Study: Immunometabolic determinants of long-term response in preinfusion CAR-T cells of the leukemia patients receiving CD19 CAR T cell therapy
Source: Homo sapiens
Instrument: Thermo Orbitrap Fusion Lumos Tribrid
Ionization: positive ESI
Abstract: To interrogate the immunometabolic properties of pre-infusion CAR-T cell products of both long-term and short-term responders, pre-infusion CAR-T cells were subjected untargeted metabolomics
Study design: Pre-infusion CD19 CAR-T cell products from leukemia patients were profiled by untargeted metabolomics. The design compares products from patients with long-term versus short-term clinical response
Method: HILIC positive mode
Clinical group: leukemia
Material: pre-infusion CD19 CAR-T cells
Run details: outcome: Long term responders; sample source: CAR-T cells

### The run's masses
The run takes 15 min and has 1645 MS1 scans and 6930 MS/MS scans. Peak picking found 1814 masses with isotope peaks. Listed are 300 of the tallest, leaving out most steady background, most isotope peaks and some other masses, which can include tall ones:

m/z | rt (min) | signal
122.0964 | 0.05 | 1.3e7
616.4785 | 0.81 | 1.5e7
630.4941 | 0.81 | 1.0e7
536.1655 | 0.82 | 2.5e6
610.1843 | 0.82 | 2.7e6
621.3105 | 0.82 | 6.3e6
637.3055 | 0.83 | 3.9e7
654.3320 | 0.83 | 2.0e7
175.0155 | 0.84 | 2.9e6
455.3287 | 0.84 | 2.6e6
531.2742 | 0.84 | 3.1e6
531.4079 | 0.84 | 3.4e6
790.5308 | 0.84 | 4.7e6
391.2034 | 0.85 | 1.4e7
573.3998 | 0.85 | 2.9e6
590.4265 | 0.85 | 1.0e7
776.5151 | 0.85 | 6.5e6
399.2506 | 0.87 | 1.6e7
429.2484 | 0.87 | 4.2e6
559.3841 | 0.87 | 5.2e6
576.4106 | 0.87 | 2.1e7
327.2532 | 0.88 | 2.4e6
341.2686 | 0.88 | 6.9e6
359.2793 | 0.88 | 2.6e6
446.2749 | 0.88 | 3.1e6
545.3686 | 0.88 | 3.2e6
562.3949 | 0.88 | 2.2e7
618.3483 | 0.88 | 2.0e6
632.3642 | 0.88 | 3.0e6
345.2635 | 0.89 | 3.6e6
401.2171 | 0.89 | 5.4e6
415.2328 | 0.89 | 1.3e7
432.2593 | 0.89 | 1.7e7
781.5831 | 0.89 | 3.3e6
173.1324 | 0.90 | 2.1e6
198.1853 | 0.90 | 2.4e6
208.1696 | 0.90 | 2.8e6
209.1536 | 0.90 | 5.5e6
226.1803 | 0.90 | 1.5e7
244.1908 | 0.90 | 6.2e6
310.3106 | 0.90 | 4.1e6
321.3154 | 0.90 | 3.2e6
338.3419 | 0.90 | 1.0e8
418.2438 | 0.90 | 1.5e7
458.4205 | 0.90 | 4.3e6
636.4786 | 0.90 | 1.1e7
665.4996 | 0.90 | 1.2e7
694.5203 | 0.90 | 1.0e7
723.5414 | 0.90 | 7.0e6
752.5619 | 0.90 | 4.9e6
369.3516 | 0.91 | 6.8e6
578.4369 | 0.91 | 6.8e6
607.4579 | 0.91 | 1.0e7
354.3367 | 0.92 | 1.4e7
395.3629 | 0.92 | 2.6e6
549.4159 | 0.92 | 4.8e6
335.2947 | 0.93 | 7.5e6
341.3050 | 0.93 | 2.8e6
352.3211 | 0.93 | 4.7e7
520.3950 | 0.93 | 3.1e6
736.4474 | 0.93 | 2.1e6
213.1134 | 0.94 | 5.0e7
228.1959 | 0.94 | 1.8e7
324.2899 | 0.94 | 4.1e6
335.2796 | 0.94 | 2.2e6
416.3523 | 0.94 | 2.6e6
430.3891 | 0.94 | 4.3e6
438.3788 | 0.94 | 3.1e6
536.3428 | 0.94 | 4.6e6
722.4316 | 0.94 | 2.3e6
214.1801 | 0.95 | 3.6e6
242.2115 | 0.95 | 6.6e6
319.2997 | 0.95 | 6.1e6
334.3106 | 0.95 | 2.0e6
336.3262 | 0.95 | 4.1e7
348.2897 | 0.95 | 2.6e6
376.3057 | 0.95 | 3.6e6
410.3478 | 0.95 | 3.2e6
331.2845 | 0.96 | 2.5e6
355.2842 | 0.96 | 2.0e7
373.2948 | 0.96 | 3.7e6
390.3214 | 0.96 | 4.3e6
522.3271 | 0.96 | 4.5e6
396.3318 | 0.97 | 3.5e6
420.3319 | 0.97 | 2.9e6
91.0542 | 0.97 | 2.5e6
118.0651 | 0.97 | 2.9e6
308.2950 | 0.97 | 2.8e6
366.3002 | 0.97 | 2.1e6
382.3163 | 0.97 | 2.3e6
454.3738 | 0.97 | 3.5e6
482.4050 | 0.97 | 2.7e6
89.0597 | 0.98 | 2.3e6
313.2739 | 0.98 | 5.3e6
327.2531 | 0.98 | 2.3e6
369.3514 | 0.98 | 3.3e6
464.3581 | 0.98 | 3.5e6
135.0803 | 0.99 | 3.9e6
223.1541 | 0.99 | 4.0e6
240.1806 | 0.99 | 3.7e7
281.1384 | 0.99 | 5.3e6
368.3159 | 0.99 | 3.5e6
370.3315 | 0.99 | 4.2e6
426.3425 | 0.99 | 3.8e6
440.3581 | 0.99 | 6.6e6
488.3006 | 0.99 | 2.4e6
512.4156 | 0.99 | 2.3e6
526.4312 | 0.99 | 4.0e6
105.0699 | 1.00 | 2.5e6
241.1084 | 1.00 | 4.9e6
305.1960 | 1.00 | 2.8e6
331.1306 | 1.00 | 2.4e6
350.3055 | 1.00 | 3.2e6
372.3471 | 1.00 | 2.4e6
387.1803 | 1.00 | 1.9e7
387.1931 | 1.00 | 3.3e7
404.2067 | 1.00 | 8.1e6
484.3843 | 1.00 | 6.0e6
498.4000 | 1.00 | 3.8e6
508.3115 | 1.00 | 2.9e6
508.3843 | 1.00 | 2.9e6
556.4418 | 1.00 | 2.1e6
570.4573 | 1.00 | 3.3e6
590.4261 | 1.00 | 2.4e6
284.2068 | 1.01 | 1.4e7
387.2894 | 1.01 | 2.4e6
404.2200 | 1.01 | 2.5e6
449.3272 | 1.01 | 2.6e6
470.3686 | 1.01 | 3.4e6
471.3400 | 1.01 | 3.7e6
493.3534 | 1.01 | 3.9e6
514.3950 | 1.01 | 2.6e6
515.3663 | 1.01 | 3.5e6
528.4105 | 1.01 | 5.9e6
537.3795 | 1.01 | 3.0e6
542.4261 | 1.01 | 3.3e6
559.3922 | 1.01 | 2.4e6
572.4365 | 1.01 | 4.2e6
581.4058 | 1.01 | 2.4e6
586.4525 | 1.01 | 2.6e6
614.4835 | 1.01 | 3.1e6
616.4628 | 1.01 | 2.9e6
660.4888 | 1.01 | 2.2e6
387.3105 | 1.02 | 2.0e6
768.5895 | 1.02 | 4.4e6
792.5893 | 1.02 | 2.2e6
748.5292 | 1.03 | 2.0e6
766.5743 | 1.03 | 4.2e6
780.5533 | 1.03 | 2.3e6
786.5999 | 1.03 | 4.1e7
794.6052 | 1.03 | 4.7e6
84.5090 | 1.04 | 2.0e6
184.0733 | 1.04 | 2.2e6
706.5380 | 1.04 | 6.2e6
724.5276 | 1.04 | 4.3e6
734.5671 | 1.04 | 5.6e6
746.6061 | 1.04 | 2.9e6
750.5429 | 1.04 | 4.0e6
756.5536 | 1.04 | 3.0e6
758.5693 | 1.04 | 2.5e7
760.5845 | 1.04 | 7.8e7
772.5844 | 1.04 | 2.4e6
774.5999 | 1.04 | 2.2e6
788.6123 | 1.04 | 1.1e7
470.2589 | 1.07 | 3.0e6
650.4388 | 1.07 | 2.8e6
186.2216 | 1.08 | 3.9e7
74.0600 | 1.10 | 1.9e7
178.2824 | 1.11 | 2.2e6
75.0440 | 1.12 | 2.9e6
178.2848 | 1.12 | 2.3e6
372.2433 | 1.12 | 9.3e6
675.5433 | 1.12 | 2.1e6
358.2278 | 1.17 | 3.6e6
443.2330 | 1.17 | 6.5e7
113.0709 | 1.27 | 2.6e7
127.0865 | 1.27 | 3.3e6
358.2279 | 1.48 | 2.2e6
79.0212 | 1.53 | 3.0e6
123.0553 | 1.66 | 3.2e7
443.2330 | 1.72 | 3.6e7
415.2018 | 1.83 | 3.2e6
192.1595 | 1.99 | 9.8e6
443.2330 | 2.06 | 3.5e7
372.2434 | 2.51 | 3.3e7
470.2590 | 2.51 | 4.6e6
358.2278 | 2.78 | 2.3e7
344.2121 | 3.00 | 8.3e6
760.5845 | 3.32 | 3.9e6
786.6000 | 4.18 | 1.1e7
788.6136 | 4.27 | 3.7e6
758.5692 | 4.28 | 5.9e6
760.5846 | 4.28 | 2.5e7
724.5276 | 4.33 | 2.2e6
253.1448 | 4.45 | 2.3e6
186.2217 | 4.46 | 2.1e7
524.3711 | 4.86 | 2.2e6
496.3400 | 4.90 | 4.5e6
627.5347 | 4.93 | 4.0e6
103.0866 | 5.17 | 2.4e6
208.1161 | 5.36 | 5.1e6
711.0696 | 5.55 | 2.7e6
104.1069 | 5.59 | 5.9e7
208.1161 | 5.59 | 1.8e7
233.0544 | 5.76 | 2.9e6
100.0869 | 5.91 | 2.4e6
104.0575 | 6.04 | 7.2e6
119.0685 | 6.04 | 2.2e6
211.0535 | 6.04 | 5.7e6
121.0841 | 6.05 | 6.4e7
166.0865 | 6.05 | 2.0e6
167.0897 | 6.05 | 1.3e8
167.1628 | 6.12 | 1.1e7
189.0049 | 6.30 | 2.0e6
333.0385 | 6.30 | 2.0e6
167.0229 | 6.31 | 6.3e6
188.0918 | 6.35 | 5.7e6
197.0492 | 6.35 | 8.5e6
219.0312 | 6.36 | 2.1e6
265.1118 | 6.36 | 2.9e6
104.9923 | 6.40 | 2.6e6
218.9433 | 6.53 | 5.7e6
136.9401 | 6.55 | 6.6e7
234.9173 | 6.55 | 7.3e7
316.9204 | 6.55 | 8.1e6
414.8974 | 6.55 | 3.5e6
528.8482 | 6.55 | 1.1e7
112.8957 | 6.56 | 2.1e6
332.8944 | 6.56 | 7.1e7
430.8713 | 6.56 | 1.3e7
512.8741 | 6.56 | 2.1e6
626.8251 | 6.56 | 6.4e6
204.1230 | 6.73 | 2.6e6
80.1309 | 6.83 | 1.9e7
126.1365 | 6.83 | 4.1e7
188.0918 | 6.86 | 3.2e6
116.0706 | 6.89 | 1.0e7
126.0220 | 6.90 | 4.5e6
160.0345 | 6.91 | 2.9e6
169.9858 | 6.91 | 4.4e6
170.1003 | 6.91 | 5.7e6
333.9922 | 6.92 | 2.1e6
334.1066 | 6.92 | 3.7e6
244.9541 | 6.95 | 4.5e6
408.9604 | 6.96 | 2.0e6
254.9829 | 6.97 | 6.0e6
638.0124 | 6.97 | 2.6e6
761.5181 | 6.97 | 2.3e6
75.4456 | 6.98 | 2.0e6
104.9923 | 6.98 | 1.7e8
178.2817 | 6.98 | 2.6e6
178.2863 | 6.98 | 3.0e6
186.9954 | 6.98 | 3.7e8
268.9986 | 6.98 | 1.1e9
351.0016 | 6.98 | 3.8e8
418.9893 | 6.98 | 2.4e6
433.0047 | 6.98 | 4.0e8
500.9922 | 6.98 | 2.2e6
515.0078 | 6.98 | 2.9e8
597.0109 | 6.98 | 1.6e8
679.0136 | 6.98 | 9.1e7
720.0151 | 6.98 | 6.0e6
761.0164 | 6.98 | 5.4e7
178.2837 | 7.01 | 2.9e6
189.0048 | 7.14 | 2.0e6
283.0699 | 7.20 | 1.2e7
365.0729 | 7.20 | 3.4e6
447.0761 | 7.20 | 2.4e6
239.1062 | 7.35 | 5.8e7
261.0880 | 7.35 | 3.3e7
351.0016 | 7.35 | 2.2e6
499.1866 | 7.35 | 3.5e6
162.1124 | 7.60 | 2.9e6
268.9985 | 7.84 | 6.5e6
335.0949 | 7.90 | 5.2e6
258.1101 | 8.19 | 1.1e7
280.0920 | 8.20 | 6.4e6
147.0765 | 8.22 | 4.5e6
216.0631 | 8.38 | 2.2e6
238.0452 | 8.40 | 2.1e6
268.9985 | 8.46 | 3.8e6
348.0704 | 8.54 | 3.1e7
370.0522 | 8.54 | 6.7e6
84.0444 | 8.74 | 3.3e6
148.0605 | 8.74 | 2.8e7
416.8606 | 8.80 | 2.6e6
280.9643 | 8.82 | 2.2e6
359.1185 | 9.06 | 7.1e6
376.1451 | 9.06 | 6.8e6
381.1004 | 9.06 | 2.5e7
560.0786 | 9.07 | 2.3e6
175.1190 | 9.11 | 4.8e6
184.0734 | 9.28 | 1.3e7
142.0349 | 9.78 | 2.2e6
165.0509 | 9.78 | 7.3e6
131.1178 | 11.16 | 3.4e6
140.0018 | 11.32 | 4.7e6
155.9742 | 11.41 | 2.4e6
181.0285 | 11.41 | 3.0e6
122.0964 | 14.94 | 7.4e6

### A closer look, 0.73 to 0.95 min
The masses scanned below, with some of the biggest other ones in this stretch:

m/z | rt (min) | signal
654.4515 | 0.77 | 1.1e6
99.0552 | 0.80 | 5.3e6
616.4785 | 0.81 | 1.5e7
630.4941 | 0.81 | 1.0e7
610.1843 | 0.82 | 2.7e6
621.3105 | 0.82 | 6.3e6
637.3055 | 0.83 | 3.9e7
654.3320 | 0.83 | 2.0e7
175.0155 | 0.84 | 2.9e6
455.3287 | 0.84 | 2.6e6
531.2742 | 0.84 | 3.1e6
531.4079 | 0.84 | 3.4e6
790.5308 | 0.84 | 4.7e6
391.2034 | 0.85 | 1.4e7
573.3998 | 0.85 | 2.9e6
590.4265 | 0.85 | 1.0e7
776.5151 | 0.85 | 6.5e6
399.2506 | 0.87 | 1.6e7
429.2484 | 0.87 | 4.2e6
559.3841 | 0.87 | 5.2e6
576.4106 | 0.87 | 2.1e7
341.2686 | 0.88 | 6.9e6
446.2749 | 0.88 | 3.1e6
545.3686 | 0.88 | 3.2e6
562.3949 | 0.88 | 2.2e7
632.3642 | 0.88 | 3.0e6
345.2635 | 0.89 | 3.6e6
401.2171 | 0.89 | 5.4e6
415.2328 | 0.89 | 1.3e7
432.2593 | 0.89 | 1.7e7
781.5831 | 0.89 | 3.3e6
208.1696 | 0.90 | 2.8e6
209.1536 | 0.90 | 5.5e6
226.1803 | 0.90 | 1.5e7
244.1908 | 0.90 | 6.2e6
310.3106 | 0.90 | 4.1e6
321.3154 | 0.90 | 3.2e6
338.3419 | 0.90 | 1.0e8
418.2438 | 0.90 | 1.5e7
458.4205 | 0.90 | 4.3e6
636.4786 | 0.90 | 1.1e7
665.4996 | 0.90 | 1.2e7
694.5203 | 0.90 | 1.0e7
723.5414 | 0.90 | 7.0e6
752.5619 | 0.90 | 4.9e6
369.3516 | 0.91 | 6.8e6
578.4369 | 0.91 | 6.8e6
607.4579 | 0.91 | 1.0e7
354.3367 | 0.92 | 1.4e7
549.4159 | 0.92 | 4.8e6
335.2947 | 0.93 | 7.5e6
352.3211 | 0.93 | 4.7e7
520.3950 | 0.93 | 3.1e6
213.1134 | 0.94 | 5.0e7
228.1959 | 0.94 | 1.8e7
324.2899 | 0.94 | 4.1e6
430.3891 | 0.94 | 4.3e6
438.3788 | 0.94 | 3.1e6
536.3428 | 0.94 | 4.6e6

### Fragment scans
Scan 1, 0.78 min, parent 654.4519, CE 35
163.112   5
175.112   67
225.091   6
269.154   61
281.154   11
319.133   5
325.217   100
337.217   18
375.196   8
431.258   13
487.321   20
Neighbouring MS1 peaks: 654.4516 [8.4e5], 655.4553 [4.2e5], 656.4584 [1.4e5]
Tentatively CC(C)(C)c1ccc(O)c(Cc2cc(C(C)(C)C)cc(Cc3cc(C(C)(C)C)cc(Cc4cc(C(C)(C)C)ccc4O)c3O)c2O)c1 or a related isomer (C43H56O4, [M+NH4]+). Class: Benzene and substituted derivatives.
Structure candidates for C43H56O4 [M+NH4]+, most likely first:
- CC(C)(C)c1ccc(O)c(Cc2cc(C(C)(C)C)cc(Cc3cc(C(C)(C)C)cc(Cc4cc(C(C)(C)C)ccc4O)c3O)c2O)c1, p=15%
- CC(C)(C)c1cc(Cc2ccc(O)c(C(C)(C)C)c2)c(O)c(Cc2cc(C(C)(C)C)cc(Cc3ccc(O)c(C(C)(C)C)c3)c2O)c1, p=6%
- CC(C)(C)c1cc(C(c2ccc(O)c(C(C)(C)C)c2)C(C)(c2ccc(O)c(C(C)(C)C)c2)c2ccc(O)c(C(C)(C)C)c2)ccc1O, p=4%
- other, p=75%
Peaks:
- 487.321 = C33H43O3+
- 431.258 = C29H35O3+
- 375.196 = C25H27O3+
- 337.217 = C23H29O2+
- 325.217 = C22H29O2+
- 319.133 = C21H19O3+
- 281.154 = C19H21O2+
- 269.154 = C18H21O2+
- 225.091 = C15H13O2+
- 175.112 = C12H15O+
- 163.112 = C11H15O+

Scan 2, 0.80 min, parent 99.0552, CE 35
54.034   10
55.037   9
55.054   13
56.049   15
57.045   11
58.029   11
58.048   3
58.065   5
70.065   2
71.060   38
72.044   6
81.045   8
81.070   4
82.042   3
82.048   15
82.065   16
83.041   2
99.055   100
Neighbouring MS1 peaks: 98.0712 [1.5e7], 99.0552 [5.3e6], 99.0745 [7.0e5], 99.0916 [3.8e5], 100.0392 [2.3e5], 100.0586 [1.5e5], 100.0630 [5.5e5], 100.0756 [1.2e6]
Likely formula C4H6N2O ([M+H]+, ion C4H7N2O+).
Peaks:
- 99.055 = precursor
- 81.045 = C4H5N2+ loss of H2O
- 72.044 = C3H6NO+ loss of HCN
- 71.060 = C3H7N2+ loss of CO
- 58.029 = C2H4NO+ loss of C2H3N
- 57.045 = C2H5N2+ loss of C2H2O
- 56.049 = C3H6N+ loss of HNCO
- 54.034 = C3H4N+ loss of CH3NO

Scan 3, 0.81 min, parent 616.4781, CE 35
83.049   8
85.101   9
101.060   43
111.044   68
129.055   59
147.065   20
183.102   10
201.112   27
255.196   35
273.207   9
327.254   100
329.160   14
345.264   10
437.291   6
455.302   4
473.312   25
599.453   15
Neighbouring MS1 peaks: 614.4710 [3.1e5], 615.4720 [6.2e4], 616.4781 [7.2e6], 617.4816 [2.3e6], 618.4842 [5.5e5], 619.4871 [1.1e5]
Likely formula C34H62O8 ([M+NH4]+, ion C34H66NO8+). Class: Fatty Acyls.
Peaks:
- 599.453 = C34H63O8+ loss of NH3
- 473.312 = C25H45O8+
- 345.264 = C19H37O5+
- 329.160 = C16H25O7+
- 327.254 = C19H35O4+
- 273.207 = C15H29O4+
- 255.196 = C15H27O3+
- 201.112 = C10H17O4+
- 183.102 = C10H15O3+
- 147.065 = C6H11O4+
- 129.055 = C6H9O3+
- 111.044 = C6H7O2+
- 101.060 = C5H9O2+
- 85.101 = C6H13+
- 83.049 = C5H7O+

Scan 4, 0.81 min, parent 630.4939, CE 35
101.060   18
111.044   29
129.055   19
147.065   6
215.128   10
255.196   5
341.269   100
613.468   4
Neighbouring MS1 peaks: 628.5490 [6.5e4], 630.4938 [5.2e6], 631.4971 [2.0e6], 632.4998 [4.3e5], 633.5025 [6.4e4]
Likely formula C35H64O8 ([M+NH4]+, ion C35H68NO8+).
Peaks:
- 613.468 = C35H65O8+ loss of NH3
- 341.269 = C20H37O4+
- 255.196 = C15H27O3+
- 215.128 = C11H19O4+
- 147.065 = C6H11O4+
- 129.055 = C6H9O3+
- 111.044 = C6H7O2+
- 101.060 = C5H9O2+

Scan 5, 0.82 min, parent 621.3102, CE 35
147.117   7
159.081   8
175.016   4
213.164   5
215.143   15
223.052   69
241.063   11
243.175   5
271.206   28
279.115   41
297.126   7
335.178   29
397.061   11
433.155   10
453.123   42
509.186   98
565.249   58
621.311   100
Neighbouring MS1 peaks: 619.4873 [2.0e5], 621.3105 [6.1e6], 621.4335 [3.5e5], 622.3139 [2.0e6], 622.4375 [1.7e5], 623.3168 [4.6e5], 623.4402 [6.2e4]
Likely formula C33H50O7P2 ([M+H]+, ion C33H51O7P2+). Class: Benzene and substituted derivatives.
Peaks:
- 621.311 = precursor
- 565.249 = C29H43O7P2+ loss of C4H8
- 509.186 = C25H35O7P2+
- 453.123 = C21H27O7P2+
- 433.155 = C19H31O7P2+
- 397.061 = C17H19O7P2+
- 335.178 = C19H28O3P+
- 297.126 = C15H22O4P+
- 279.115 = C15H20O3P+
- 271.206 = C19H27O+
- 243.175 = C17H23O+
- 241.063 = C11H14O4P+
- 223.052 = C11H12O3P+
- 215.143 = C15H19O+
- 213.164 = C16H21+
- 175.016 = C6H8O4P+
- 159.081 = C11H11O+
- 147.117 = C11H15+

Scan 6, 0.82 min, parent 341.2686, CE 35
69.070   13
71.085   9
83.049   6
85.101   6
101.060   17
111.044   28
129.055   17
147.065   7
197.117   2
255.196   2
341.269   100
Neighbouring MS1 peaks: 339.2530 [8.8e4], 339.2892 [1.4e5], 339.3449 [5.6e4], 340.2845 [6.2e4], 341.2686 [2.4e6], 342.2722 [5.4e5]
Composition C20H37O4+; not identified further. May be an in-source fragment.
Peaks:
- 341.269 = precursor
- 255.196 = C15H27O3+ loss of C5H10O
- 197.117 = C11H17O3+
- 147.065 = C6H11O4+
- 129.055 = C6H9O3+
- 111.044 = C6H7O2+
- 101.060 = C5H9O2+
- 85.101 = C6H13+
- 83.049 = C5H7O+
- 71.085 = C5H11+
- 69.070 = C5H9+

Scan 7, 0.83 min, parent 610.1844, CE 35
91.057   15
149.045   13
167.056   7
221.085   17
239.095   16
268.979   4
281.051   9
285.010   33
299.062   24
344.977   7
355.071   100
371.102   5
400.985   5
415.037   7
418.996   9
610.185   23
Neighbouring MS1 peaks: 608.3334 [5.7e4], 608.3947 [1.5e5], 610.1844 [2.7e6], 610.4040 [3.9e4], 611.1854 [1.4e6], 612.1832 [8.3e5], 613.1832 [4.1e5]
Reads as siloxane background ion.

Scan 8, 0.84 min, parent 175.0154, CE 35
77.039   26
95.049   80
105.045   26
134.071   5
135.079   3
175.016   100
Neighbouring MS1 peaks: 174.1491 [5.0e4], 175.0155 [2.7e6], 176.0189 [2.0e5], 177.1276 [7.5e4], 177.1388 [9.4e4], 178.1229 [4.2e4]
Likely Phenylphosphoric acid, O=P(O)(O)Oc1ccccc1 (C6H7O4P, [M+H]+).
Structure candidates for C6H7O4P [M+H]+, most likely first:
- Phenylphosphoric acid, O=P(O)(O)Oc1ccccc1, p=86%
- O=[PH](O)OOc1ccccc1 (in silico), p=3%
- other, p=11%
Peaks:
- 175.016 = precursor
- 95.049 = C6H7O+ (piece *Oc1ccccc1)
- 77.039 = C6H5+ phenyl

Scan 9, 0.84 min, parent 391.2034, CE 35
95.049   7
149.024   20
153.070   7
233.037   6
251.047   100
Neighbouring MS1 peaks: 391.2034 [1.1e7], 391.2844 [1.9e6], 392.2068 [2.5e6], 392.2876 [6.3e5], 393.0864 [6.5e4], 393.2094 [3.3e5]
[M+H]+ of Isodecyl diphenyl phosphate (C22H31O4P); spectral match. CC(C)CCCCCCCOP(=O)(Oc1ccccc1)Oc1ccccc1.
Peaks:
- 251.047 = C12H12O4P+ (piece *OP(=O)(Oc1ccccc1)Oc1ccccc1)
- 233.037 = C12H10O3P+ (piece *P(=O)(Oc1ccccc1)Oc1ccccc1)
- 153.070 = C12H9+
- 95.049 = C6H7O+ (piece *Oc1ccccc1)

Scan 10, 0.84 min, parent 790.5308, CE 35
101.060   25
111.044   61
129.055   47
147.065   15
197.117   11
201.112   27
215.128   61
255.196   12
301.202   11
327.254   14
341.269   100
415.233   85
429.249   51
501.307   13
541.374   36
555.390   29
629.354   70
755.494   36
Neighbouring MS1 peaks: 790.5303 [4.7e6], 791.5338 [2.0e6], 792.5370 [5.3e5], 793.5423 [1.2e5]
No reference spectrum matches. No formula scored well. Precursor loses H2O + NH3 to 755.494. Low-mass fragments fit 147.065 C6H11O4+, 129.055 C6H9O3+, 111.044 C6H7O2+, 101.060 C5H9O2+.

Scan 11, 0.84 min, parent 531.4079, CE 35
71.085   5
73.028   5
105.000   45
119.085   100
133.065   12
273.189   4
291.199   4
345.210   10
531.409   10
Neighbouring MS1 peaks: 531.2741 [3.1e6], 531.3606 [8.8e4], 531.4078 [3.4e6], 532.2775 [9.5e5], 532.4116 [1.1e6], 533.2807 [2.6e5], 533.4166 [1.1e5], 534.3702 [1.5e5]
Tentatively Didodecyl 3,3'-sulphinylbispropionate, CCCCCCCCCCCCOC(=O)CC[S+]([O-])CCC(=O)OCCCCCCCCCCCC or a related isomer (C30H58O5S, [M+H]+).
Peaks:
- 531.409 = precursor
- 345.210 = C18H33O4S+
- 291.199 = C15H31O3S+
- 273.189 = C15H29O2S+
- 133.065 = C9H9O+
- 119.085 = C9H11+
- 105.000 = C3H5O2S+
- 73.028 = C3H5O2+
- 71.085 = C5H11+

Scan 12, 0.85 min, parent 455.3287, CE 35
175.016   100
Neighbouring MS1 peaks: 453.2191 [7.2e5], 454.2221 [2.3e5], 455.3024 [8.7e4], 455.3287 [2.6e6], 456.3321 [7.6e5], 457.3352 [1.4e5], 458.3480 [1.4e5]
Composition C26H48O4P+; not identified further.
Peaks:
- 175.016 = C6H8O4P+

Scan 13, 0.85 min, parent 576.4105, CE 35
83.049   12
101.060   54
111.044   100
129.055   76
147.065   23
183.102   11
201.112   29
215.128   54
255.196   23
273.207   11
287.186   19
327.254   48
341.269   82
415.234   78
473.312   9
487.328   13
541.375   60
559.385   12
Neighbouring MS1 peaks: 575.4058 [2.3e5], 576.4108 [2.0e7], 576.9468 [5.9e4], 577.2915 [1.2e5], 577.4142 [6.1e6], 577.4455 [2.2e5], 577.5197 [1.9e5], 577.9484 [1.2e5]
Likely formula C30H54O9 ([M+NH4]+, ion C30H58NO9+). Class: Fatty Acyls.
Peaks:
- 559.385 = C30H55O9+ loss of NH3
- 541.375 = C30H53O8+ loss of H2O + NH3
- 487.328 = C26H47O8+ loss of C4H11NO
- 473.312 = C25H45O8+
- 341.269 = C20H37O4+
- 327.254 = C19H35O4+
- 287.186 = C15H27O5+
- 273.207 = C15H29O4+
- 255.196 = C15H27O3+
- 215.128 = C11H19O4+
- 201.112 = C10H17O4+
- 183.102 = C10H15O3+
- 147.065 = C6H11O4+
- 129.055 = C6H9O3+
- 111.044 = C6H7O2+
- 101.060 = C5H9O2+
- 83.049 = C5H7O+

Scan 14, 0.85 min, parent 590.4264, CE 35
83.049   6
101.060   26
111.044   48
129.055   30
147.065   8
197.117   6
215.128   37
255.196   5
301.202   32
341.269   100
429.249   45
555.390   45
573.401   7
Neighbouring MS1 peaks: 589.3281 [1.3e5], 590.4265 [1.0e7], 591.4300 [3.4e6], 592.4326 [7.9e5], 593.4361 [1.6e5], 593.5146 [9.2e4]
Ion formula probably C31H60NO9+. This ion alone may not settle the call.
Peaks:
- 573.401 = C31H57O9+ loss of NH3
- 555.390 = C31H55O8+ loss of H2O + NH3
- 341.269 = C20H37O4+
- 301.202 = C16H29O5+
- 255.196 = C15H27O3+
- 215.128 = C11H19O4+
- 197.117 = C11H17O3+
- 147.065 = C6H11O4+
- 129.055 = C6H9O3+
- 111.044 = C6H7O2+
- 101.060 = C5H9O2+
- 83.049 = C5H7O+

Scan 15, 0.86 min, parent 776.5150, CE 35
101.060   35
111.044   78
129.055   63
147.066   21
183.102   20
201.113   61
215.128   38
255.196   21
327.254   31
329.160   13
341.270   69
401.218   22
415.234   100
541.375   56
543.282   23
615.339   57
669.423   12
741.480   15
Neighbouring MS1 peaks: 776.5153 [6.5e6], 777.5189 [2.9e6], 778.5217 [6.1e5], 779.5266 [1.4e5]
Likely formula C40H70O13 ([M+NH4]+, ion C40H74NO13+).
Peaks:
- 741.480 = C40H69O12+ loss of H2O + NH3
- 541.375 = C30H53O8+
- 415.234 = C21H35O8+
- 401.218 = C20H33O8+
- 341.270 = C20H37O4+
- 329.160 = C16H25O7+
- 327.254 = C19H35O4+
- 255.196 = C15H27O3+
- 215.128 = C11H19O4+
- 201.113 = C10H17O4+
- 183.102 = C10H15O3+
- 147.066 = C6H11O4+
- 129.055 = C6H9O3+
- 111.044 = C6H7O2+
- 101.060 = C5H9O2+

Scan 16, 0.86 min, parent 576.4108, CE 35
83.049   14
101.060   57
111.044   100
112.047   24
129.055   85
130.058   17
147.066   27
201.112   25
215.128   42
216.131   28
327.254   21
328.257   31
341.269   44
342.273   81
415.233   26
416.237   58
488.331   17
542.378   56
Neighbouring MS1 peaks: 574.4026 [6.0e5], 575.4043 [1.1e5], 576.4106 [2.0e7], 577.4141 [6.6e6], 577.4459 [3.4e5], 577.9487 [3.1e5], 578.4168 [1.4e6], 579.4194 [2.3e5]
Likely formula C30H54O9 ([M+NH4]+, ion C30H58NO9+).
Peaks:
- 341.269 = C20H37O4+
- 327.254 = C19H35O4+
- 215.128 = C11H19O4+
- 201.112 = C10H17O4+
- 147.066 = C6H11O4+
- 129.055 = C6H9O3+
- 111.044 = C6H7O2+
- 101.060 = C5H9O2+
- 83.049 = C5H7O+

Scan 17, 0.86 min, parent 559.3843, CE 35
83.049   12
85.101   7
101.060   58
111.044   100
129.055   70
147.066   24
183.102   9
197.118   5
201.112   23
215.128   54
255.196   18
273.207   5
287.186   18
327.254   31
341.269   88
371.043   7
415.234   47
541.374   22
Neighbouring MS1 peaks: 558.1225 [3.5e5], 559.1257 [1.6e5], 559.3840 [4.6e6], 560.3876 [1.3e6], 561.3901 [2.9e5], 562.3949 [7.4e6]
Appears at about the same time as scan 13, and together they fit one molecule, C30H54O9, as [M+NH4]+ there and [M+H]+ here. The ion is then C30H55O9+.
Peaks:
- 541.374 = C30H53O8+ loss of H2O
- 415.234 = C21H35O8+
- 341.269 = C20H37O4+
- 327.254 = C19H35O4+
- 287.186 = C15H27O5+
- 273.207 = C15H29O4+
- 255.196 = C15H27O3+
- 215.128 = C11H19O4+
- 201.112 = C10H17O4+
- 197.118 = C11H17O3+
- 183.102 = C10H15O3+
- 147.066 = C6H11O4+
- 129.055 = C6H9O3+
- 111.044 = C6H7O2+
- 101.060 = C5H9O2+
- 85.101 = C6H13+
- 83.049 = C5H7O+

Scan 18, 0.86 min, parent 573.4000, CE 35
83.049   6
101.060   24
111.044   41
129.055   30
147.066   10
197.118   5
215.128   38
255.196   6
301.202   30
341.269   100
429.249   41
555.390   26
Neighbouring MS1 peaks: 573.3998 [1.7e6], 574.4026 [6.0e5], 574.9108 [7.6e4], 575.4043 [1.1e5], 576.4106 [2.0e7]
Likely formula C31H56O9 ([M+H]+, ion C31H57O9+).
Peaks:
- 555.390 = C31H55O8+ loss of H2O
- 429.249 = C22H37O8+
- 341.269 = C20H37O4+
- 301.202 = C16H29O5+
- 255.196 = C15H27O3+
- 215.128 = C11H19O4+
- 197.118 = C11H17O3+
- 147.066 = C6H11O4+
- 129.055 = C6H9O3+
- 111.044 = C6H7O2+
- 101.060 = C5H9O2+
- 83.049 = C5H7O+

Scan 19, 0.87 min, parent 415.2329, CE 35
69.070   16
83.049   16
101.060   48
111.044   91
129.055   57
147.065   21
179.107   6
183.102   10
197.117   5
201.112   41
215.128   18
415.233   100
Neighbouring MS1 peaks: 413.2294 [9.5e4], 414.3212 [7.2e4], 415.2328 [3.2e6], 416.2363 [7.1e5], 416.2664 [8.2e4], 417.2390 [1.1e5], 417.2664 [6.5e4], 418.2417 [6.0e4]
Composition C21H35O8+; not identified further.
Peaks:
- 415.233 = precursor
- 215.128 = C11H19O4+
- 201.112 = C10H17O4+
- 197.117 = C11H17O3+
- 183.102 = C10H15O3+
- 179.107 = C11H15O2+
- 147.065 = C6H11O4+
- 129.055 = C6H9O3+
- 111.044 = C6H7O2+
- 101.060 = C5H9O2+
- 83.049 = C5H7O+
- 69.070 = C5H9+

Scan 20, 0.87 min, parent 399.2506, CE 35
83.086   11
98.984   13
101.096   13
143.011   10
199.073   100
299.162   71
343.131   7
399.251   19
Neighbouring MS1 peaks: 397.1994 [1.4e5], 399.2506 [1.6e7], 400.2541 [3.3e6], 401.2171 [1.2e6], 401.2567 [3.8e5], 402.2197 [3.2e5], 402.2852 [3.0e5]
[M+H]+ of Tri(butoxyethyl)phosphate (C18H39O7P); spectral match. CCCCOCCOP(=O)(OCCOCCCC)OCCOCCCC.
Peaks:
- 399.251 = precursor
- 299.162 = C12H28O6P+ (piece *OP(=O)(OCCOCCCC)OCCOCCCC)
- 199.073 = C6H16O5P+
- 143.011 = C2H8O5P+
- 101.096 = C6H13O+ (piece *CCOCCCC)
- 98.984 = H4O4P+
- 83.086 = C6H11+

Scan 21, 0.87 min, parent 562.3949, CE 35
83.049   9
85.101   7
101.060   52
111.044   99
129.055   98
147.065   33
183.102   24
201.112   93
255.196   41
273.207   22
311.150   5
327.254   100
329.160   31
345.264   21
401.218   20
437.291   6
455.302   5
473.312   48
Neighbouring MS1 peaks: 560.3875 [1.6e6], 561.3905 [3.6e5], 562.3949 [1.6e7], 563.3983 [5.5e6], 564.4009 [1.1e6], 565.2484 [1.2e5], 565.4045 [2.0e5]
Likely formula C29H52O9 ([M+NH4]+, ion C29H56NO9+).
Peaks:
- 473.312 = C25H45O8+ loss of C4H11NO
- 345.264 = C19H37O5+
- 327.254 = C19H35O4+
- 273.207 = C15H29O4+
- 255.196 = C15H27O3+
- 201.112 = C10H17O4+
- 183.102 = C10H15O3+
- 147.065 = C6H11O4+
- 129.055 = C6H9O3+
- 111.044 = C6H7O2+
- 101.060 = C5H9O2+
- 85.101 = C6H13+
- 83.049 = C5H7O+

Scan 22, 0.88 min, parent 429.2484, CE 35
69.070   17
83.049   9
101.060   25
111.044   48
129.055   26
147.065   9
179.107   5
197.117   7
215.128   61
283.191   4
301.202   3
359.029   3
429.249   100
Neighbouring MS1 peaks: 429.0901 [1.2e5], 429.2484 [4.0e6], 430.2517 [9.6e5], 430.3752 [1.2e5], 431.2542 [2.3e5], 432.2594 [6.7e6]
Elutes with scan 18, whose fragments include this mass, so it may be a piece broken off in the ion source. Without that clue: Composition C22H37O8+; not identified further.
Peaks:
- 429.249 = precursor
- 301.202 = C16H29O5+
- 283.191 = C16H27O4+
- 215.128 = C11H19O4+
- 197.117 = C11H17O3+
- 179.107 = C11H15O2+
- 147.065 = C6H11O4+
- 129.055 = C6H9O3+
- 111.044 = C6H7O2+
- 101.060 = C5H9O2+
- 83.049 = C5H7O+
- 69.070 = C5H9+

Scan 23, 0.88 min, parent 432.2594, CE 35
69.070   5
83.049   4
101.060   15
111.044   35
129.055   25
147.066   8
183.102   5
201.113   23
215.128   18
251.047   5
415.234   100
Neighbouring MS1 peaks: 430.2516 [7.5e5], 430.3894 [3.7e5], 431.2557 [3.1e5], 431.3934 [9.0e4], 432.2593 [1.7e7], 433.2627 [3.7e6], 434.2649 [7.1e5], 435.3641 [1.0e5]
Likely formula C21H34O8 ([M+NH4]+, ion C21H38NO8+).
Peaks:
- 415.234 = C21H35O8+ loss of NH3
- 215.128 = C11H19O4+
- 201.113 = C10H17O4+
- 183.102 = C10H15O3+
- 147.066 = C6H11O4+
- 129.055 = C6H9O3+
- 111.044 = C6H7O2+
- 101.060 = C5H9O2+
- 83.049 = C5H7O+
- 69.070 = C5H9+

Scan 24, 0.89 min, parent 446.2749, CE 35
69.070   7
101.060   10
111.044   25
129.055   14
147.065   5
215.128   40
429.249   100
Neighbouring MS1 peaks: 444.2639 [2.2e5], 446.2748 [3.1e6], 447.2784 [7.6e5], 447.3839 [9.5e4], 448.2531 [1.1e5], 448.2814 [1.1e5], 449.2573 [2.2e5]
Tentatively CC1(C)COC(=O)CCCCC(=O)OCC(C)(C)COC(=O)CCCCC(=O)OC1 or a related isomer (C22H36O8, [M+NH4]+).
Structure candidates for C22H36O8 [M+NH4]+, most likely first:
- CC1(C)COC(=O)CCCCC(=O)OCC(C)(C)COC(=O)CCCCC(=O)OC1, p=39%
- other, p=61%
Peaks:
- 429.249 = C22H37O8+ loss of NH3
- 215.128 = C11H19O4+
- 147.065 = C6H11O4+
- 129.055 = C6H9O3+
- 111.044 = C6H7O2+
- 101.060 = C5H9O2+
- 69.070 = C5H9+

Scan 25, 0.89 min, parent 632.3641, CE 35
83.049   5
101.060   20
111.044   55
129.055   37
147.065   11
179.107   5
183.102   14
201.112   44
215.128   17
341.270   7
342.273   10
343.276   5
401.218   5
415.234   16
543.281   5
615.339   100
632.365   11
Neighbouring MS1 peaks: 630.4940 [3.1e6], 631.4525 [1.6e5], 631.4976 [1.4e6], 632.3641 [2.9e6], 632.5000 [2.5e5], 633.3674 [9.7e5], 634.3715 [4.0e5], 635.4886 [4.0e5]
Level 4: C31H50O12 | [M+NH4]+.
Peaks:
- 632.365 = precursor
- 615.339 = C31H51O12+ loss of NH3
- 543.281 = C27H43O11+ loss of C4H11NO
- 415.234 = C21H35O8+
- 401.218 = C20H33O8+
- 341.270 = C20H37O4+
- 215.128 = C11H19O4+
- 201.112 = C10H17O4+
- 183.102 = C10H15O3+
- 179.107 = C11H15O2+
- 147.065 = C6H11O4+
- 129.055 = C6H9O3+
- 111.044 = C6H7O2+
- 101.060 = C5H9O2+
- 83.049 = C5H7O+

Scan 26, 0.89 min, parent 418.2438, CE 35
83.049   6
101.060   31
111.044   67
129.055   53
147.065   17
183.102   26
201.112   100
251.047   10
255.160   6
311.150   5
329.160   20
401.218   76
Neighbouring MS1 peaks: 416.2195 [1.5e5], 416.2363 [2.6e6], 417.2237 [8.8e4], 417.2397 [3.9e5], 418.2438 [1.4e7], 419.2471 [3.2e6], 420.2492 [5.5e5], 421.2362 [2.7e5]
Composition C20H36NO8+; not identified further.
Peaks:
- 401.218 = C20H33O8+ loss of NH3
- 329.160 = C16H25O7+ loss of C4H11NO
- 255.160 = C14H23O4+
- 201.112 = C10H17O4+
- 183.102 = C10H15O3+
- 147.065 = C6H11O4+
- 129.055 = C6H9O3+
- 111.044 = C6H7O2+
- 101.060 = C5H9O2+
- 83.049 = C5H7O+

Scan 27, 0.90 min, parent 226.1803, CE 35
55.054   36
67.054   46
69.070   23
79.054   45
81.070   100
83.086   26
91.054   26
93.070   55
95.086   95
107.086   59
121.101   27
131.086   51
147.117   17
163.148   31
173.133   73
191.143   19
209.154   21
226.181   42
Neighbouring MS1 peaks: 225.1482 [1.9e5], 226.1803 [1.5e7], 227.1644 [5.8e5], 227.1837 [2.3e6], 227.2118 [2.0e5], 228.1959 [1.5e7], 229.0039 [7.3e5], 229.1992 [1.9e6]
Composition C13H24NO2+; not identified further.
Peaks:
- 226.181 = precursor
- 209.154 = C13H21O2+ loss of NH3
- 191.143 = C13H19O+ loss of H2O + NH3
- 173.133 = C13H17+ loss of 2 H2O + NH3
- 163.148 = C12H19+ loss of CH5NO2
- 147.117 = C11H15+
- 131.086 = C10H11+
- 121.101 = C9H13+
- 107.086 = C8H11+
- 95.086 = C7H11+
- 93.070 = C7H9+
- 91.054 = C7H7+
- 83.086 = C6H11+
- 81.070 = C6H9+
- 79.054 = C6H7+
- 69.070 = C5H9+
- 67.054 = C5H7+
- 55.054 = C4H7+

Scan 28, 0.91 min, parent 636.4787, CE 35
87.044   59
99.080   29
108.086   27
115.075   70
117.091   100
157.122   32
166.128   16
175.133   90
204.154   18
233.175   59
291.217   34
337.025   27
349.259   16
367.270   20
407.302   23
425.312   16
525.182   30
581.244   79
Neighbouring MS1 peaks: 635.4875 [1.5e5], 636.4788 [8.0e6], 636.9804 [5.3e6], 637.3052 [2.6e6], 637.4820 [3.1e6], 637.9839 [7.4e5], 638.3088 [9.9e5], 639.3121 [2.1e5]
Reads as multiply charged ion. This ion alone may not settle the call.

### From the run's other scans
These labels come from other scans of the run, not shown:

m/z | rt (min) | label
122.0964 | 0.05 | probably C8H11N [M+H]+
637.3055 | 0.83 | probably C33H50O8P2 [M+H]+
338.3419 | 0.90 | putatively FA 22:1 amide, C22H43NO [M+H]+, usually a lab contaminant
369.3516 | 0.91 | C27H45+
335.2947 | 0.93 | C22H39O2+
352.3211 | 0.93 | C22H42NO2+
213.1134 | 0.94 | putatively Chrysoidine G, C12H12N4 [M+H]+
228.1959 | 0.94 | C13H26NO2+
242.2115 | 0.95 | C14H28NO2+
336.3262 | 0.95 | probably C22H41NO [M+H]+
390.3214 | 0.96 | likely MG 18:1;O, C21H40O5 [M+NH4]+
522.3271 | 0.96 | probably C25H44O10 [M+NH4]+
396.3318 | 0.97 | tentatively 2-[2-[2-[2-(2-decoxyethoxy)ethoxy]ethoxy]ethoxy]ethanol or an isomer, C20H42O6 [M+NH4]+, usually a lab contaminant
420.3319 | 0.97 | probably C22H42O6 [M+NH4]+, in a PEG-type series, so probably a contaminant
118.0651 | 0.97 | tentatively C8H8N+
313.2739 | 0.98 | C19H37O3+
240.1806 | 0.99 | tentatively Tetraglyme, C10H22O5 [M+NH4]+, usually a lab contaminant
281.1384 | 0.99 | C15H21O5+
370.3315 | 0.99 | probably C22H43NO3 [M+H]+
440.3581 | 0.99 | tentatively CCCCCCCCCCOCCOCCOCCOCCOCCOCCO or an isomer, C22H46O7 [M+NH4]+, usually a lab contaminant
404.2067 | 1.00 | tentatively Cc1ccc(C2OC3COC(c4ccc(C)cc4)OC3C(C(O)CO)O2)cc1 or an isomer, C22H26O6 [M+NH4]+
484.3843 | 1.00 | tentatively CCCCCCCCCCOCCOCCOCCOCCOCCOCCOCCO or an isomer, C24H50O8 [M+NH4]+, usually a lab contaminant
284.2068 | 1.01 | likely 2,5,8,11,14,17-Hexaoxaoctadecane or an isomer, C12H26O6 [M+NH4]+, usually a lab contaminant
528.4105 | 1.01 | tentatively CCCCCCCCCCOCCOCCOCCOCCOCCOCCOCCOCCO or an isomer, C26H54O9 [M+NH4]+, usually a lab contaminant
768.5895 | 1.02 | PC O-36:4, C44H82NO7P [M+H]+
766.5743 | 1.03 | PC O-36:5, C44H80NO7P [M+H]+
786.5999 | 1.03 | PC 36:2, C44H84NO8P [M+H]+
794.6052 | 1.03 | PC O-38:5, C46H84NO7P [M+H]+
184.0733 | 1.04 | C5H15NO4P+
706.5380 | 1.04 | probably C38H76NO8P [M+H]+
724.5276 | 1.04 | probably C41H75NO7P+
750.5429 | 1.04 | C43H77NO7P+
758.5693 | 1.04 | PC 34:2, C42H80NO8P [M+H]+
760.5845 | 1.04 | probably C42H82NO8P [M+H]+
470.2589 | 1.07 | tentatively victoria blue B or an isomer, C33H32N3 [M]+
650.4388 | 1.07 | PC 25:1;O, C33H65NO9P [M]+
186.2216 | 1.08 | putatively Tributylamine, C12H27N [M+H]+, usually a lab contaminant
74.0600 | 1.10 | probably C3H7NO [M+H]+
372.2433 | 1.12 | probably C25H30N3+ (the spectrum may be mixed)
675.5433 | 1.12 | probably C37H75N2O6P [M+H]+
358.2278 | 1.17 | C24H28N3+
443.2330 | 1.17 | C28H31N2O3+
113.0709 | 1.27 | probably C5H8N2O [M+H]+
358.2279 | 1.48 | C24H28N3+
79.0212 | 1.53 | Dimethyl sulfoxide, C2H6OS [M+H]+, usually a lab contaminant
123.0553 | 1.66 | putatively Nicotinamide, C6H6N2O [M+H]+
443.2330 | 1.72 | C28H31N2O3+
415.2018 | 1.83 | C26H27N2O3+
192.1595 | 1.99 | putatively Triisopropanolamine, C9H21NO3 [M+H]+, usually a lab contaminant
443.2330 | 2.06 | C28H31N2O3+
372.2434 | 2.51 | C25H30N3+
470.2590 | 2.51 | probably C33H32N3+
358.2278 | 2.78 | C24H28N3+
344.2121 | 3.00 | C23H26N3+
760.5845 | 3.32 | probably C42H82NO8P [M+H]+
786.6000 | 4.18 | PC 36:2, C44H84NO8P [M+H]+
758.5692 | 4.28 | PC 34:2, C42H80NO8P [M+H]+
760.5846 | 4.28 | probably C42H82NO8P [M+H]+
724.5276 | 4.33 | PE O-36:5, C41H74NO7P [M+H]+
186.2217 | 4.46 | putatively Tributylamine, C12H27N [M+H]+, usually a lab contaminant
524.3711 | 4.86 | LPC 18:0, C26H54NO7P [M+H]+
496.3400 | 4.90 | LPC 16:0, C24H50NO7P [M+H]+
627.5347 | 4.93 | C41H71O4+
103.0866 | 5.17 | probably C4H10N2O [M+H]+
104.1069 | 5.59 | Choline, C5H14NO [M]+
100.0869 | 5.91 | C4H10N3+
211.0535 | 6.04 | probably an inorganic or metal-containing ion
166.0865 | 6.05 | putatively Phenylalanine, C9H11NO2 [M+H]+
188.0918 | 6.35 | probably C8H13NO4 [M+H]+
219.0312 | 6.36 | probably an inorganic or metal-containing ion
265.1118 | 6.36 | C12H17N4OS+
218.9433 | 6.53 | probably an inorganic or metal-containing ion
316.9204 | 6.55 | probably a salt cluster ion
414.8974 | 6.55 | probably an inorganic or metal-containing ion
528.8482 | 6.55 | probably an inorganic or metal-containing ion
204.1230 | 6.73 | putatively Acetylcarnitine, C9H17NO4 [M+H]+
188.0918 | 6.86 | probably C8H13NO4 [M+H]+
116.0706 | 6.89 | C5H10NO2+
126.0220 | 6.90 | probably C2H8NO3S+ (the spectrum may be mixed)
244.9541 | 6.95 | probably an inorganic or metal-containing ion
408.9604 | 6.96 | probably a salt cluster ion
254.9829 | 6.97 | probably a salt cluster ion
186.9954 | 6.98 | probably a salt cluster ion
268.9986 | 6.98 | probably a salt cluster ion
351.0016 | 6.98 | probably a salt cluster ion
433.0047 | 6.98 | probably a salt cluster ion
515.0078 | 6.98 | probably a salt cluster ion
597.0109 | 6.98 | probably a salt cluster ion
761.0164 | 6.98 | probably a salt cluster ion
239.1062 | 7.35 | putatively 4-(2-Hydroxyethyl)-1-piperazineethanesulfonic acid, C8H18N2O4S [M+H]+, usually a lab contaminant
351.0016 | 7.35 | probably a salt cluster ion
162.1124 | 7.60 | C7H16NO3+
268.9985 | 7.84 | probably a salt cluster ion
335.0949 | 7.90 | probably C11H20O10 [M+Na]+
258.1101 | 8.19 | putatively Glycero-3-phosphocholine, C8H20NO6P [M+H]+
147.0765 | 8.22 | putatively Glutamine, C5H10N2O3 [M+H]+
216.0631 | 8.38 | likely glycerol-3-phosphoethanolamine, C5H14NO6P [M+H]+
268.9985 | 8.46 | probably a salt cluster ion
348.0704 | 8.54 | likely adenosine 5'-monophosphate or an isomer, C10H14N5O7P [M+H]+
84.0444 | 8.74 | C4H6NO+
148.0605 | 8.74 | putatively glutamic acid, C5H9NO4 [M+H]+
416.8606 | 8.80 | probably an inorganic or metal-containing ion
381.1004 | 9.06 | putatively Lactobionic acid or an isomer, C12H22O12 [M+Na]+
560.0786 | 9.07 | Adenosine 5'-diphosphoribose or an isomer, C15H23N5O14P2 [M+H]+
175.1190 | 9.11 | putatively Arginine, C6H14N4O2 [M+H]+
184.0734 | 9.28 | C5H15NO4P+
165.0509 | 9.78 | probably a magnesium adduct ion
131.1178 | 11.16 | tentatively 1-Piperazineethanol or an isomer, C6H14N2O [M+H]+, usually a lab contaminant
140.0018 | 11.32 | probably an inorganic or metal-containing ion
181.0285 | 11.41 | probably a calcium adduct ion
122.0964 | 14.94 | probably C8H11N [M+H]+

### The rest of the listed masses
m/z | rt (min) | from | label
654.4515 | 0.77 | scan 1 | tentatively CC(C)(C)c1ccc(O)c(Cc2cc(C(C)(C)C)cc(Cc3cc(C(C)(C)C)cc(Cc4cc(C(C)(C)C)ccc4O)c3O)c2O)c1 or an isomer, C43H56O4 [M+NH4]+, usually a lab contaminant
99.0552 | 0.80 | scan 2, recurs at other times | probably C4H6N2O [M+H]+ (perhaps background, or a peak's tail)
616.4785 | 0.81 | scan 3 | probably C34H62O8 [M+NH4]+
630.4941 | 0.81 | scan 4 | probably C35H64O8 [M+NH4]+
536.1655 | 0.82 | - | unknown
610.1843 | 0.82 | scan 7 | probably a siloxane background ion
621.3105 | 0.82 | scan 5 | probably C33H50O7P2 [M+H]+
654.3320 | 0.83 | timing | probably [M+NH4]+ of the molecule that gives 637.3055 (C33H50O8P2)
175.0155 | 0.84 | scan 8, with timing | likely Phenylphosphoric acid, C6H7O4P [M+H]+, though it may just be an in-source fragment of the molecule that gives 455.3287 (C26H48O4P+)
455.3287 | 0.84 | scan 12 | C26H48O4P+
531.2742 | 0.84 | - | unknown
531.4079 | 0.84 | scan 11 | tentatively Didodecyl 3,3'-sulphinylbispropionate or an isomer, C30H58O5S [M+H]+, usually a lab contaminant
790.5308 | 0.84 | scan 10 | unknown
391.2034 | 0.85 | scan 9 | putatively Isodecyl diphenyl phosphate, C22H31O4P [M+H]+, usually a lab contaminant
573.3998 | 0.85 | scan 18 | probably C31H56O9 [M+H]+
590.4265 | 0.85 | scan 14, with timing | probably [M+NH4]+ of the molecule that gives 573.3998 (C31H56O9)
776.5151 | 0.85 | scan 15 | probably C40H70O13 [M+NH4]+
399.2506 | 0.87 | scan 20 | putatively Tri(butoxyethyl)phosphate, C18H39O7P [M+H]+, usually a lab contaminant
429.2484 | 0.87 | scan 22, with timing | probably [M+H]+ of the molecule that gives 446.2749 (C22H36O8), usually a lab contaminant
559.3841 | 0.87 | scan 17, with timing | probably [M+H]+ of the molecule that gives 576.4106 (C30H54O9)
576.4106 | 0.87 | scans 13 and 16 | probably C30H54O9 [M+NH4]+
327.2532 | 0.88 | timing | probably an in-source fragment of the molecule that gives 562.3949 (C29H52O9)
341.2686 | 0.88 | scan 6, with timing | C20H37O4+, probably an in-source fragment of the molecule that gives 576.4106 (C30H54O9)
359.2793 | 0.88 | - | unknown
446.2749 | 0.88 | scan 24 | tentatively CC1(C)COC(=O)CCCCC(=O)OCC(C)(C)COC(=O)CCCCC(=O)OC1 or an isomer, C22H36O8 [M+NH4]+, usually a lab contaminant
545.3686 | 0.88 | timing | probably [M+H]+ of the molecule that gives 562.3949 (C29H52O9)
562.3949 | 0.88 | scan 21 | probably C29H52O9 [M+NH4]+
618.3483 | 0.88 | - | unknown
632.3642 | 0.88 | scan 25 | probably C31H50O12 [M+NH4]+
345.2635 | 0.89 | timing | probably an in-source fragment of the molecule that gives 562.3949 (C29H52O9)
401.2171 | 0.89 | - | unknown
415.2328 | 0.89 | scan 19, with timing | probably [M+H]+ of the molecule that gives 432.2593 (C21H34O8)
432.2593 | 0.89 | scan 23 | probably C21H34O8 [M+NH4]+
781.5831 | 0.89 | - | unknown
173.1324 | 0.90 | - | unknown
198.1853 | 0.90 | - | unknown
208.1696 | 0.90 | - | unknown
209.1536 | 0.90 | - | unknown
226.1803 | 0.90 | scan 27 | C13H24NO2+
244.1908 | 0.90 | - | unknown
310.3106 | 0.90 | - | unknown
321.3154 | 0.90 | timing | probably [M+H-NH3]+ of the molecule that gives 338.3419 (putatively FA 22:1 amide), usually a lab contaminant
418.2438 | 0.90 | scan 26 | C20H36NO8+
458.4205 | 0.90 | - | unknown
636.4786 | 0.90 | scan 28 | probably a multiply charged ion
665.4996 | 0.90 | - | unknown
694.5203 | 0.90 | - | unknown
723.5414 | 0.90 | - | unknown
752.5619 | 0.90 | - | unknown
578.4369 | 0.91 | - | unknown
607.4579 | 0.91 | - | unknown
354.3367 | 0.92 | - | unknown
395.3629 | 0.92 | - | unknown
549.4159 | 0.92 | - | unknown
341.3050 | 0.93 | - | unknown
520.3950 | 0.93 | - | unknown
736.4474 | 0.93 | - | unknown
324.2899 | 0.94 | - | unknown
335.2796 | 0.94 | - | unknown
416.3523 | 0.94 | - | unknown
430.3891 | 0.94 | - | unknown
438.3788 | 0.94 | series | probably an ethoxylated polymer, one of a series with steps of C2H4O
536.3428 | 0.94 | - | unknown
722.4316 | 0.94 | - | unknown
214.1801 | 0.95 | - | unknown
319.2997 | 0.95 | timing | probably [M+H-NH3]+ of the molecule that gives 336.3262 (C22H41NO)
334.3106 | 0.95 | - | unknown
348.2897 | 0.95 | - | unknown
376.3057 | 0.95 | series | probably an ethoxylated polymer, one of a series with steps of C2H4O
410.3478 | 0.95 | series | probably an ethoxylated polymer, one of a series with steps of C2H4O
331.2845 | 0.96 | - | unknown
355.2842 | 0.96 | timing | probably [M+H-H2O]+ of the molecule that gives 390.3214 (likely MG 18:1;O)
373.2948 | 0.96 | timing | probably [M+H]+ of the molecule that gives 390.3214 (likely MG 18:1;O)
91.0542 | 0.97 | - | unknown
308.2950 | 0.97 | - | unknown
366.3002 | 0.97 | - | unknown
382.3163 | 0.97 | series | probably an ethoxylated polymer, one of a series with steps of C2H4O
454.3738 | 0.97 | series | probably an ethoxylated polymer, one of a series with steps of C2H4O
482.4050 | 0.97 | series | probably an ethoxylated polymer, one of a series with steps of C2H4O
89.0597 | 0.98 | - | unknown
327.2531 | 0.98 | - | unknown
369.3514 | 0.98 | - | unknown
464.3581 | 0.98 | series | probably an ethoxylated polymer, one of a series with steps of C2H4O
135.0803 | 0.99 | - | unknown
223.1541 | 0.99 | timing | probably [M+H]+ of the molecule that gives 240.1806 (tentatively Tetraglyme), usually a lab contaminant
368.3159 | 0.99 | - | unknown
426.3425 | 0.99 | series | probably an ethoxylated polymer, one of a series with steps of C2H4O
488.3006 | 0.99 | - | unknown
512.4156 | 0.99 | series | probably an ethoxylated polymer, one of a series with steps of C2H4O
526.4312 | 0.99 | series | probably an ethoxylated polymer, one of a series with steps of C2H4O
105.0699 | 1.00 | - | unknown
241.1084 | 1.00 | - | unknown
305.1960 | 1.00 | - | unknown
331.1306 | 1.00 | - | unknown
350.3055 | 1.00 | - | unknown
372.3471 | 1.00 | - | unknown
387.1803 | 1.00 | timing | probably [M+H]+ of the molecule that gives 404.2067 (C22H26O6)
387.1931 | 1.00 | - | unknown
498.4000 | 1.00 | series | probably an ethoxylated polymer, one of a series with steps of C2H4O
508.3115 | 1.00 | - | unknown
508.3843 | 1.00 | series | probably an ethoxylated polymer, one of a series with steps of C2H4O
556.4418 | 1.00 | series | probably an ethoxylated polymer, one of a series with steps of C2H4O
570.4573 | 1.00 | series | probably an ethoxylated polymer, one of a series with steps of C2H4O
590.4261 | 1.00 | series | probably an ethoxylated polymer, one of a series with steps of C2H4O
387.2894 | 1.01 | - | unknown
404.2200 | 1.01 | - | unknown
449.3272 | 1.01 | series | probably an ethoxylated polymer, one of a series with steps of C2H4O
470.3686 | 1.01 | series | probably an ethoxylated polymer, one of a series with steps of C2H4O
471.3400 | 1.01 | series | probably an ethoxylated polymer, one of a series with steps of C2H4O
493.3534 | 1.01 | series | probably an ethoxylated polymer, one of a series with steps of C2H4O
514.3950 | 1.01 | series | probably an ethoxylated polymer, one of a series with steps of C2H4O
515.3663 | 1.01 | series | probably an ethoxylated polymer, one of a series with steps of C2H4O
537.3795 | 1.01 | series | probably an ethoxylated polymer, one of a series with steps of C2H4O
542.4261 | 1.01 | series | probably an ethoxylated polymer, one of a series with steps of C2H4O
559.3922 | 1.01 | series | probably an ethoxylated polymer, one of a series with steps of C2H4O
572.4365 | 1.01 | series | probably an ethoxylated polymer, one of a series with steps of C2H4O
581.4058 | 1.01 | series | probably an ethoxylated polymer, one of a series with steps of C2H4O
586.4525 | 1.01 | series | probably an ethoxylated polymer, one of a series with steps of C2H4O
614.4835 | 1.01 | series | probably an ethoxylated polymer, one of a series with steps of C2H4O
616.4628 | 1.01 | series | probably an ethoxylated polymer, one of a series with steps of C2H4O
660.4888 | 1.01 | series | probably an ethoxylated polymer, one of a series with steps of C2H4O
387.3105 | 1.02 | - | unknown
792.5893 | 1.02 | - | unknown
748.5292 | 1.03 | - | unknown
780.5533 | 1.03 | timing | probably [M+Na]+ of the molecule that gives 758.5693 (PC 34:2)
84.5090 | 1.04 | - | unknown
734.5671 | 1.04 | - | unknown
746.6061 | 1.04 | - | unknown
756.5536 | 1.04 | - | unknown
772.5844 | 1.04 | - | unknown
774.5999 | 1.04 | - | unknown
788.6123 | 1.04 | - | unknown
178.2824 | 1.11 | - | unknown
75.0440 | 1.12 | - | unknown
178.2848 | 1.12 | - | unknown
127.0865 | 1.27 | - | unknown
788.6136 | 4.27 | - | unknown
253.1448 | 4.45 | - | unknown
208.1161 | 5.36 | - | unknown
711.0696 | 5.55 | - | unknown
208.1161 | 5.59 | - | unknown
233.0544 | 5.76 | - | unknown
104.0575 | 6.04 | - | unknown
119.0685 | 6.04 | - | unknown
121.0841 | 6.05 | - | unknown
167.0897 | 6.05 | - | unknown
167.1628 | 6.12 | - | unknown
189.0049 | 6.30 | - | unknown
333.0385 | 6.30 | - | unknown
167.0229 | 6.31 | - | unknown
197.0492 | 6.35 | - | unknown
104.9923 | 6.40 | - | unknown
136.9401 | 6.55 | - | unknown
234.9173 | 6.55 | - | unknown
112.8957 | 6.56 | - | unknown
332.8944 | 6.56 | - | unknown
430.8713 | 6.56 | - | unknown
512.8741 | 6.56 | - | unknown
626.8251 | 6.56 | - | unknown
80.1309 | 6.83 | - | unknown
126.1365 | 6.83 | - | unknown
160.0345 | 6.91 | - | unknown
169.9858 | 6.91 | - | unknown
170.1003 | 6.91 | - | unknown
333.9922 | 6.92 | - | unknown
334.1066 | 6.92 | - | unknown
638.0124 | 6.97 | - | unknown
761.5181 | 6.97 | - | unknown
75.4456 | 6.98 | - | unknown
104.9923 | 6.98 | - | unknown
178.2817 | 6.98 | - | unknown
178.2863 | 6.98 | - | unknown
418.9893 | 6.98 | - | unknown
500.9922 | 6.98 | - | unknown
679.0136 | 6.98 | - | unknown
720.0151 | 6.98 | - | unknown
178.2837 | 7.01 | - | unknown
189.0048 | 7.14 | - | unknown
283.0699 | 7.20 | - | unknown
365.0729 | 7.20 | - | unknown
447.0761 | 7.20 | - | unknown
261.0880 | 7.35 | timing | probably [M+Na]+ of the molecule that gives 239.1062 (C8H18N2O4S), usually a lab contaminant
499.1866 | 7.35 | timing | probably [2M+Na]+ of the molecule that gives 239.1062 (C8H18N2O4S), usually a lab contaminant
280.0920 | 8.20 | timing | probably [M+Na]+ of the molecule that gives 258.1101 (putatively Glycero-3-phosphocholine)
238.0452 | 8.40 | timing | probably [M+Na]+ of the molecule that gives 216.0631 (likely glycerol-3-phosphoethanolamine)
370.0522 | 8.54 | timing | probably [M+Na]+ of the molecule that gives 348.0704 (likely adenosine 5'-monophosphate or an isomer)
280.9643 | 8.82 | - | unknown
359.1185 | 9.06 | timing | probably [M+H]+ of the molecule that gives 381.1004 (putatively Lactobionic acid or an isomer)
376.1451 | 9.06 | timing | probably [M+NH4]+ of the molecule that gives 381.1004 (putatively Lactobionic acid or an isomer)
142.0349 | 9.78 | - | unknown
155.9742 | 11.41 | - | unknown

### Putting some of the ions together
- At 0.83 min, 2 masses probably come from one molecule, C33H50O8P2: 637.3055 [M+H]+ and 654.3320 [M+NH4]+.
- At 0.85 min, 2 masses probably come from one molecule, C31H56O9: 573.3998 [M+H]+ and 590.4265 [M+NH4]+.
- At 0.87 min, 3 masses probably come from one molecule, C30H54O9: 576.4106 [M+NH4]+, 559.3841 [M+H]+ and 341.2686 fragment.
- At 0.88 min, 2 masses probably come from one molecule, tentatively CC1(C)COC(=O)CCCCC(=O)OCC(C)(C)COC(=O)CCCCC(=O)OC1 or an isomer (C22H36O8), usually a lab contaminant: 446.2749 [M+NH4]+ and 429.2484 [M+H]+.
- At 0.88 min, 4 masses probably come from one molecule, C29H52O9: 562.3949 [M+NH4]+, 545.3686 [M+H]+, 327.2532 fragment and 345.2635 fragment.
- At 0.89 min, 2 masses probably come from one molecule, C21H34O8: 432.2593 [M+NH4]+ and 415.2328 [M+H]+.
- At 0.90 min, 2 masses probably come from one molecule, putatively FA 22:1 amide (C22H43NO), usually a lab contaminant: 338.3419 [M+H]+ and 321.3154 [M+H-NH3]+.
- At 0.95 min, 2 masses probably come from one molecule, C22H41NO: 336.3262 [M+H]+ and 319.2997 [M+H-NH3]+.
- At 0.96 min, 3 masses probably come from one molecule, likely MG 18:1;O (C21H40O5): 390.3214 [M+NH4]+, 373.2948 [M+H]+ and 355.2842 [M+H-H2O]+.
- At 0.99 min, 2 masses probably come from one molecule, tentatively Tetraglyme (C10H22O5), usually a lab contaminant: 240.1806 [M+NH4]+ and 223.1541 [M+H]+.
- At 1.00 min, 2 masses probably come from one molecule, tentatively Cc1ccc(C2OC3COC(c4ccc(C)cc4)OC3C(C(O)CO)O2)cc1 or an isomer (C22H26O6): 404.2067 [M+NH4]+ and 387.1803 [M+H]+.
- At 1.04 min, 2 masses probably come from one molecule, PC 34:2 (C42H80NO8P): 758.5693 [M+H]+ and 780.5533 [M+Na]+.
- At 7.35 min, 3 masses probably come from one molecule, putatively 4-(2-Hydroxyethyl)-1-piperazineethanesulfonic acid (C8H18N2O4S), usually a lab contaminant: 239.1062 [M+H]+, 261.0880 [M+Na]+ and 499.1866 [2M+Na]+.
- At 8.19 min, 2 masses probably come from one molecule, putatively Glycero-3-phosphocholine (C8H20NO6P): 258.1101 [M+H]+ and 280.0920 [M+Na]+.
- At 8.38 min, 2 masses probably come from one molecule, likely glycerol-3-phosphoethanolamine (C5H14NO6P): 216.0631 [M+H]+ and 238.0452 [M+Na]+.
- At 8.54 min, 2 masses probably come from one molecule, likely adenosine 5'-monophosphate or an isomer (C10H14N5O7P): 348.0704 [M+H]+ and 370.0522 [M+Na]+.
- At 9.06 min, 3 masses probably come from one molecule, putatively Lactobionic acid or an isomer (C12H22O12): 381.1004 [M+Na]+, 359.1185 [M+H]+ and 376.1451 [M+NH4]+.